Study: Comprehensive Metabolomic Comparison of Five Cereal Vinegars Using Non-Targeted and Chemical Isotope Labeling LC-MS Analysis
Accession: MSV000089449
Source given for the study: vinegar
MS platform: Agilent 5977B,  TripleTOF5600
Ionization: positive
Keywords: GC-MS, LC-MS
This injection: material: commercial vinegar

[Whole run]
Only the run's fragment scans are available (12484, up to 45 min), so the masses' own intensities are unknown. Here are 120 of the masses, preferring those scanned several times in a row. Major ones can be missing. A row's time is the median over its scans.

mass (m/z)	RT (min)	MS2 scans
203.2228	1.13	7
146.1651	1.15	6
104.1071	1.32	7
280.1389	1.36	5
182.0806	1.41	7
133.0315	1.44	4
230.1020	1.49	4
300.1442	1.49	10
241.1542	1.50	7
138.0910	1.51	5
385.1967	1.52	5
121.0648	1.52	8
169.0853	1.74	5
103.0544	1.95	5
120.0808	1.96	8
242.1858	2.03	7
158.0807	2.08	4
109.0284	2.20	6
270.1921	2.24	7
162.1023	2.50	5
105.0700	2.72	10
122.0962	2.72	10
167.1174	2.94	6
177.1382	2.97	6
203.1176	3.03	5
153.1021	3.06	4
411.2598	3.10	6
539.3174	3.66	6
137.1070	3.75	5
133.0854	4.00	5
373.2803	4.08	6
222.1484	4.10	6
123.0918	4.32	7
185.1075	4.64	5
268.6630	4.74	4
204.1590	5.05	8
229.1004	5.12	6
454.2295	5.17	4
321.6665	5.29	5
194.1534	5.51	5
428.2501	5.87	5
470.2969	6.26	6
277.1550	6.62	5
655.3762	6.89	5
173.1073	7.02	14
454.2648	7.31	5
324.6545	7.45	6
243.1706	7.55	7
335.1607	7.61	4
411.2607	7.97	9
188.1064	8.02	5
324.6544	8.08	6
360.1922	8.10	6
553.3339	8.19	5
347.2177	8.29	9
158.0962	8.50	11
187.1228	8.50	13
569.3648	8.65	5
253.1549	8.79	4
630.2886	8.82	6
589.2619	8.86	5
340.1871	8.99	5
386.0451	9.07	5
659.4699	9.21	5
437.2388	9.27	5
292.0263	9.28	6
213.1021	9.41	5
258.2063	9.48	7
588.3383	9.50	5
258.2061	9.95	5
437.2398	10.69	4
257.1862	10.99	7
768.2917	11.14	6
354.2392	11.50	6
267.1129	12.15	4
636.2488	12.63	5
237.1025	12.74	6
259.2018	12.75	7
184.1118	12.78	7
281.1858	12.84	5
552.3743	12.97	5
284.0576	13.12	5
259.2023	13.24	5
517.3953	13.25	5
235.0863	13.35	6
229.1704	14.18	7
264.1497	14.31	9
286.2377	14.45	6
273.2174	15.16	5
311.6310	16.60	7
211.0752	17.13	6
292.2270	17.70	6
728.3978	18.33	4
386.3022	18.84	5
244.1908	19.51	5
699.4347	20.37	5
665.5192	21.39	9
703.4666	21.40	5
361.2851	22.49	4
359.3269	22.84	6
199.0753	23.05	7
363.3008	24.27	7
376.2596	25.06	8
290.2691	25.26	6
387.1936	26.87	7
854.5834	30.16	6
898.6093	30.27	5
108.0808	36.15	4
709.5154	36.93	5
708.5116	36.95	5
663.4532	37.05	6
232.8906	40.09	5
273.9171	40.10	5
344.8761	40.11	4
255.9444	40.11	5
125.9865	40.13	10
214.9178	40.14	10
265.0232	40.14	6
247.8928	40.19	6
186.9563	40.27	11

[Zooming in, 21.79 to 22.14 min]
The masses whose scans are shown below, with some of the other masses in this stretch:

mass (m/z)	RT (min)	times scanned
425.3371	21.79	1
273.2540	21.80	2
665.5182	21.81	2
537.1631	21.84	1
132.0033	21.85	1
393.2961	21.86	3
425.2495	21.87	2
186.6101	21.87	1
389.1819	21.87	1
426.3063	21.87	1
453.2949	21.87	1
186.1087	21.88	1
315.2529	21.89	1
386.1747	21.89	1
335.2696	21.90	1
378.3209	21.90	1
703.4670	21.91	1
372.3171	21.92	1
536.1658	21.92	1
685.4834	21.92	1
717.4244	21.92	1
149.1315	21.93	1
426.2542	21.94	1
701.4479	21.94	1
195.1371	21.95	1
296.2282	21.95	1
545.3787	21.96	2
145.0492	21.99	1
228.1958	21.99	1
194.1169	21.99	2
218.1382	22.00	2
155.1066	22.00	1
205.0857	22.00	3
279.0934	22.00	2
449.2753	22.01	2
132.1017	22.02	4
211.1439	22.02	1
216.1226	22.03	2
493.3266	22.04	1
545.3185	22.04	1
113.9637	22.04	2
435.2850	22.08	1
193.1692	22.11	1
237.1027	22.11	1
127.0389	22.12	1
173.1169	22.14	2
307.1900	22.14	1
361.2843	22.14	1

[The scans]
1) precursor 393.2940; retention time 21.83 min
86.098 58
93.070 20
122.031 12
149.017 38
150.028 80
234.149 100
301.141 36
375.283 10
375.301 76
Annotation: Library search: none. Formula: undetermined. Neutral losses: H2O to 375.283. Low-mass fragments fit 93.070 C7H9+.

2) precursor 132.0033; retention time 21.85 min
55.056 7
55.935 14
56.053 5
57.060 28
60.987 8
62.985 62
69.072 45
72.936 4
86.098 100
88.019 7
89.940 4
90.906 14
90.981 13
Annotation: Likely inorganic or metal-containing ion. This scan alone may not settle the call. Confidence 0.73.

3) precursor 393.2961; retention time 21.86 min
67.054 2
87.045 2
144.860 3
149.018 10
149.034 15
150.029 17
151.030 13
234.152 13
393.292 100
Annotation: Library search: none. Formula: undetermined. Low-mass fragments fit 87.045 C4H7O2+, 67.054 C5H7+.

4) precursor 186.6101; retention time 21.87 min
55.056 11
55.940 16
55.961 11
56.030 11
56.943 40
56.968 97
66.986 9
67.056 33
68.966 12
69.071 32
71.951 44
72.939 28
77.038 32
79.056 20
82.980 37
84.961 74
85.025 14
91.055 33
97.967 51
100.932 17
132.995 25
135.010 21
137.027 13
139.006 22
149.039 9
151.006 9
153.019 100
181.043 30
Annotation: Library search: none. Formula: undetermined.

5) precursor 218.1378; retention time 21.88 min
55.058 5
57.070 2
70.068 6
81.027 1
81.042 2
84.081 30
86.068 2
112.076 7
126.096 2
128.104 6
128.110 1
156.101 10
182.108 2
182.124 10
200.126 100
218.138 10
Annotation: Ion formula probably C10H20NO4+. The call may need more than this one scan.

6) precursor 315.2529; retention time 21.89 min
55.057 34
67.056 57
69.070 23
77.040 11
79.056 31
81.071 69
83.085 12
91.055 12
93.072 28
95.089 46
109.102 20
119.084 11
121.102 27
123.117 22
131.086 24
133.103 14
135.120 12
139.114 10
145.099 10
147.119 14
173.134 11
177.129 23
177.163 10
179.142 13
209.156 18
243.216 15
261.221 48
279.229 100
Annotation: The ion is C18H35O4+. This scan alone may not settle the call.

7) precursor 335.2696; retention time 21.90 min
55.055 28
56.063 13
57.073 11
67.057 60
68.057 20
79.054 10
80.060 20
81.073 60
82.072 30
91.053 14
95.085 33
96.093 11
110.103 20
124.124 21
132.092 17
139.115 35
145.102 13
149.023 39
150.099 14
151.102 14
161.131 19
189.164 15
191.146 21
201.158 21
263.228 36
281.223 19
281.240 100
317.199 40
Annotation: Ion formula probably C18H37O5+. The selected precursor is its M+2 isotope peak.

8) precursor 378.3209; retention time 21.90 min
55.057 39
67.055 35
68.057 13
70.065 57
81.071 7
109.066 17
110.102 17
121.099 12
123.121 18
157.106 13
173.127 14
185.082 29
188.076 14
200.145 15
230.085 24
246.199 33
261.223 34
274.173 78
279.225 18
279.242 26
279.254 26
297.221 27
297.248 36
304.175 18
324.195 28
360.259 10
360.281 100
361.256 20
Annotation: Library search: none. Formula: undetermined. Low-mass fragments fit 81.071 C6H9+, 70.065 C4H8N+, 67.055 C5H7+. Commonly read as 70.065 (proline immonium), though other structures fit.

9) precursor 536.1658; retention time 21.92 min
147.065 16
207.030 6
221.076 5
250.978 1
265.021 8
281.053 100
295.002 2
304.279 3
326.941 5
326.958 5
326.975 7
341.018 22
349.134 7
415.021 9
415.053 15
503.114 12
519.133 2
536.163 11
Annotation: Likely siloxane background ion. Confidence 0.95.

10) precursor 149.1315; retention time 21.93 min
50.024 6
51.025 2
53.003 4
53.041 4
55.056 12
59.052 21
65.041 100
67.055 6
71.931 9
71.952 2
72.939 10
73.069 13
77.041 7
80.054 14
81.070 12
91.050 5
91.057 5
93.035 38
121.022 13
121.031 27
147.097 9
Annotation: Ion formula probably C11H17+. The call may need more than this one scan. Much of the strong signal is not assigned to this ion.

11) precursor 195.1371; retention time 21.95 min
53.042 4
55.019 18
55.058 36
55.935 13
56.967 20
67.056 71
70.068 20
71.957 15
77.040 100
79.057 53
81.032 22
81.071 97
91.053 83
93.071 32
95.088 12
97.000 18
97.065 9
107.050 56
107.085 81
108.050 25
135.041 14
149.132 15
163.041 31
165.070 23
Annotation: Ion formula probably C12H19O2+. The call may need more than this one scan. Much of the strong signal is not assigned to this ion.

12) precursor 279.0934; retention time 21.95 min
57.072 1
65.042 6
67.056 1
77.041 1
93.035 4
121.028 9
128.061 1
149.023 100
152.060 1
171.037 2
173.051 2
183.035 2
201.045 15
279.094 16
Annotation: The ion is C18H16OP+. Much of the strong signal is not assigned to this ion.

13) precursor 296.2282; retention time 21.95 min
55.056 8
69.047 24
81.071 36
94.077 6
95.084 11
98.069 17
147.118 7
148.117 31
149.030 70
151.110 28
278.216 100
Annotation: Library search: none. Formula: undetermined. Low-mass fragments fit 81.071 C6H9+.

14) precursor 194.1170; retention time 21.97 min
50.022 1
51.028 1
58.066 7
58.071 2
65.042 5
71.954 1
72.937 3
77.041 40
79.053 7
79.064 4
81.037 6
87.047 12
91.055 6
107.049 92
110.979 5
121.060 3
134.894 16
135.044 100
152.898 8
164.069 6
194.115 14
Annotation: The ion is C11H16NO2+. This scan alone may not settle the call. Confidence 0.97.
Peak formulas, by exact mass: m/z 58.066 C3H8N+; m/z 79.053 C6H7+; m/z 91.055 C7H7+; m/z 107.049 C7H7O+ loss of C4H9NO; m/z 135.044 C8H7O2+ loss of C3H9N
Possible structures (probability): (4-carboxyphenyl)methyl-trimethylazanium, C[N+](C)(C)Cc1ccc(C(=O)O)cc1 as [M]+: 0.13; 2-phenyl-2-(trimethylazaniumyl)acetate, C[N+](C)(C)C(C(=O)[O-])c1ccccc1 as [M+H]+: 0.03; C[N+](C)(C)CC(=O)c1ccc(O)cc1 as [M]+ (in silico): 0.03; something else: 0.81

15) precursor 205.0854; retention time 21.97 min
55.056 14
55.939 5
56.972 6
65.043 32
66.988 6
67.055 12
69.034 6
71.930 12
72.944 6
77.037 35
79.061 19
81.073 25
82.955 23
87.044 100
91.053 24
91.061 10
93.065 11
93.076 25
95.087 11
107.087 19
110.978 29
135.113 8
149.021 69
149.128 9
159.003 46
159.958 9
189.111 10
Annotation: The ion is C12H13O3+. This scan alone may not settle the call. Much of the strong signal is not assigned to this ion.

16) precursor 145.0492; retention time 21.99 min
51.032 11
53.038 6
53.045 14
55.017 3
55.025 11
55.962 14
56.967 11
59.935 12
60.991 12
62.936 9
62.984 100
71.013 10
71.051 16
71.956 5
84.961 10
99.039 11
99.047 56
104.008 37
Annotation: The ion is C6H9O4+. Much of the strong signal is not assigned to this ion.

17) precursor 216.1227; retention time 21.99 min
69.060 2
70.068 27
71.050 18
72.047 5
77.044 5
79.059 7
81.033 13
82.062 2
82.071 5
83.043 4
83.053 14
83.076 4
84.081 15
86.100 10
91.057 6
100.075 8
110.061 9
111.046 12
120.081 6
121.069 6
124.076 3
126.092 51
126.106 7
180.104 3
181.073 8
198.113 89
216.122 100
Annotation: The ion is C10H18NO4+. Confidence 1.00.
Peak formulas, by exact mass: m/z 71.050 C4H7O+; m/z 81.033 C5H5O+; m/z 84.081 C5H10N+; m/z 100.075 C5H10NO+; m/z 110.061 C6H8NO+; m/z 120.081 C8H10N+; m/z 126.092 C7H12NO+ loss of C3H6O3; m/z 198.113 C10H16NO3+ loss of H2O; m/z 216.122 C10H18NO4+ (precursor)

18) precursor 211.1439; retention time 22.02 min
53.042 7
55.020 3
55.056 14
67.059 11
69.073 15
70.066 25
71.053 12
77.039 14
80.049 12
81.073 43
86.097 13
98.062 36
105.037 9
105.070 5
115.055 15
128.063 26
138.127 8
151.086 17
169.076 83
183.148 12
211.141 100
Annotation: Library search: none. Formula: undetermined. Neutral losses: CO to 183.148. Low-mass fragments fit 105.070 C8H9+, 86.097 C5H12N+, 77.039 C6H5+, 70.066 C4H8N+. Commonly read as 86.097 (leucine or isoleucine immonium), 70.066 (proline immonium), though other structures fit.

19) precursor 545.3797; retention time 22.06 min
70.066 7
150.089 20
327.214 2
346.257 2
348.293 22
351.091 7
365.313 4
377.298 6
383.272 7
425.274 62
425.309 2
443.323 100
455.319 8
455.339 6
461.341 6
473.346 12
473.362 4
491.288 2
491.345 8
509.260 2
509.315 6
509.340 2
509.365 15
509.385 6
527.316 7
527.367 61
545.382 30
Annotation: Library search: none. Formula: undetermined. Neutral losses: H2O to 527.367. Low-mass fragments fit 70.066 C4H8N+.

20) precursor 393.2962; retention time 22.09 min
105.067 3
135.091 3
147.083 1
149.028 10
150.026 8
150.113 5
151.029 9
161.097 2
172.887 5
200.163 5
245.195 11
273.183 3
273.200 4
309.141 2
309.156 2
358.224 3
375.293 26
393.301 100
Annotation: Ion formula probably C22H42NaO4+. This scan alone may not settle the call.

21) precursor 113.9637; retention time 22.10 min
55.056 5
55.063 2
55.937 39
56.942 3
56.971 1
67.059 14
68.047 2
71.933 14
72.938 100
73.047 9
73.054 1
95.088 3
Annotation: Likely inorganic or metal-containing ion. Confidence 0.80.

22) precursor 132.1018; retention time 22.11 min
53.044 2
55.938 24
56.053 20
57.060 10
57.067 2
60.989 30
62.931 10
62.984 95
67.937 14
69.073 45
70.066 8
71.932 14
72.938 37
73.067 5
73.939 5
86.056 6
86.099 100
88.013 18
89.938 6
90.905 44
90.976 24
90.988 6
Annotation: The ion is C6H14NO2+. Much of the strong signal is not assigned to this ion.

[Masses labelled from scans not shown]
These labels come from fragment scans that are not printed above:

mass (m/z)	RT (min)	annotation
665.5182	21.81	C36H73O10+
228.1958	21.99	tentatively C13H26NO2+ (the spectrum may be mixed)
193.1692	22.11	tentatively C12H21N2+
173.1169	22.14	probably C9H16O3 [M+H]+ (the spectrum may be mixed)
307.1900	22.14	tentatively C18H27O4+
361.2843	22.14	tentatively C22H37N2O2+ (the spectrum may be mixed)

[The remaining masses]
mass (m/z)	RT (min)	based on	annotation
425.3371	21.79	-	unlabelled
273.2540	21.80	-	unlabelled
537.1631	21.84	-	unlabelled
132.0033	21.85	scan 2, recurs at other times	probably an inorganic or metal-containing ion (perhaps background, or a peak's tail)
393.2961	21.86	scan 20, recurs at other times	tentatively C22H42NaO4+ (perhaps background, or a peak's tail)
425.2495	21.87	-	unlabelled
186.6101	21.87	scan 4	unlabelled
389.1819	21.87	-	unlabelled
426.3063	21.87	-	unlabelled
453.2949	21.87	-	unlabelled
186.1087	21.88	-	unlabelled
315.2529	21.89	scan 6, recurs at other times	probably C18H35O4+ (perhaps background, or a peak's tail)
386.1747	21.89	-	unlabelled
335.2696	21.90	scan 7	perhaps an isotope peak of C18H37O5+
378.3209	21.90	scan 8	unlabelled
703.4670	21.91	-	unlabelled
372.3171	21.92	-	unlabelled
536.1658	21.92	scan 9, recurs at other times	probably a siloxane background ion (perhaps background, or a peak's tail)
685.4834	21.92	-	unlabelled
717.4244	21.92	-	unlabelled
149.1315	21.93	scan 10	tentatively C11H17+ (the spectrum may be mixed)
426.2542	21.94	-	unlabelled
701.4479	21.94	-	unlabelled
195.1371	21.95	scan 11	tentatively C12H19O2+ (the spectrum may be mixed)
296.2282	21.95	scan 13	unlabelled
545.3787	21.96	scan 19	unlabelled
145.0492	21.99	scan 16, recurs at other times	probably C6H9O4+ (the spectrum may be mixed) (perhaps background, or a peak's tail)
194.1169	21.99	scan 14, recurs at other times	probably C11H16NO2+ (perhaps background, or a peak's tail)
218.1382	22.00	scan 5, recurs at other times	tentatively C10H20NO4+ (perhaps background, or a peak's tail)
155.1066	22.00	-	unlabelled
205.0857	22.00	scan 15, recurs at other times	probably C12H13O3+ (the spectrum may be mixed) (perhaps background, or a peak's tail)
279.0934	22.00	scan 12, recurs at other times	probably C18H16OP+ (the spectrum may be mixed) (perhaps background, or a peak's tail)
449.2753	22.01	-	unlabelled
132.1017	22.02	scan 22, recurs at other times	probably C6H14NO2+ (the spectrum may be mixed) (perhaps background, or a peak's tail)
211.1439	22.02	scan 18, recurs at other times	unlabelled (perhaps background, or a peak's tail)
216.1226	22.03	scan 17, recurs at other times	C10H18NO4+ (perhaps background, or a peak's tail)
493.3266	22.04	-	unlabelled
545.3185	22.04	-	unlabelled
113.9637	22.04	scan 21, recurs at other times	probably an inorganic or metal-containing ion (perhaps background, or a peak's tail)
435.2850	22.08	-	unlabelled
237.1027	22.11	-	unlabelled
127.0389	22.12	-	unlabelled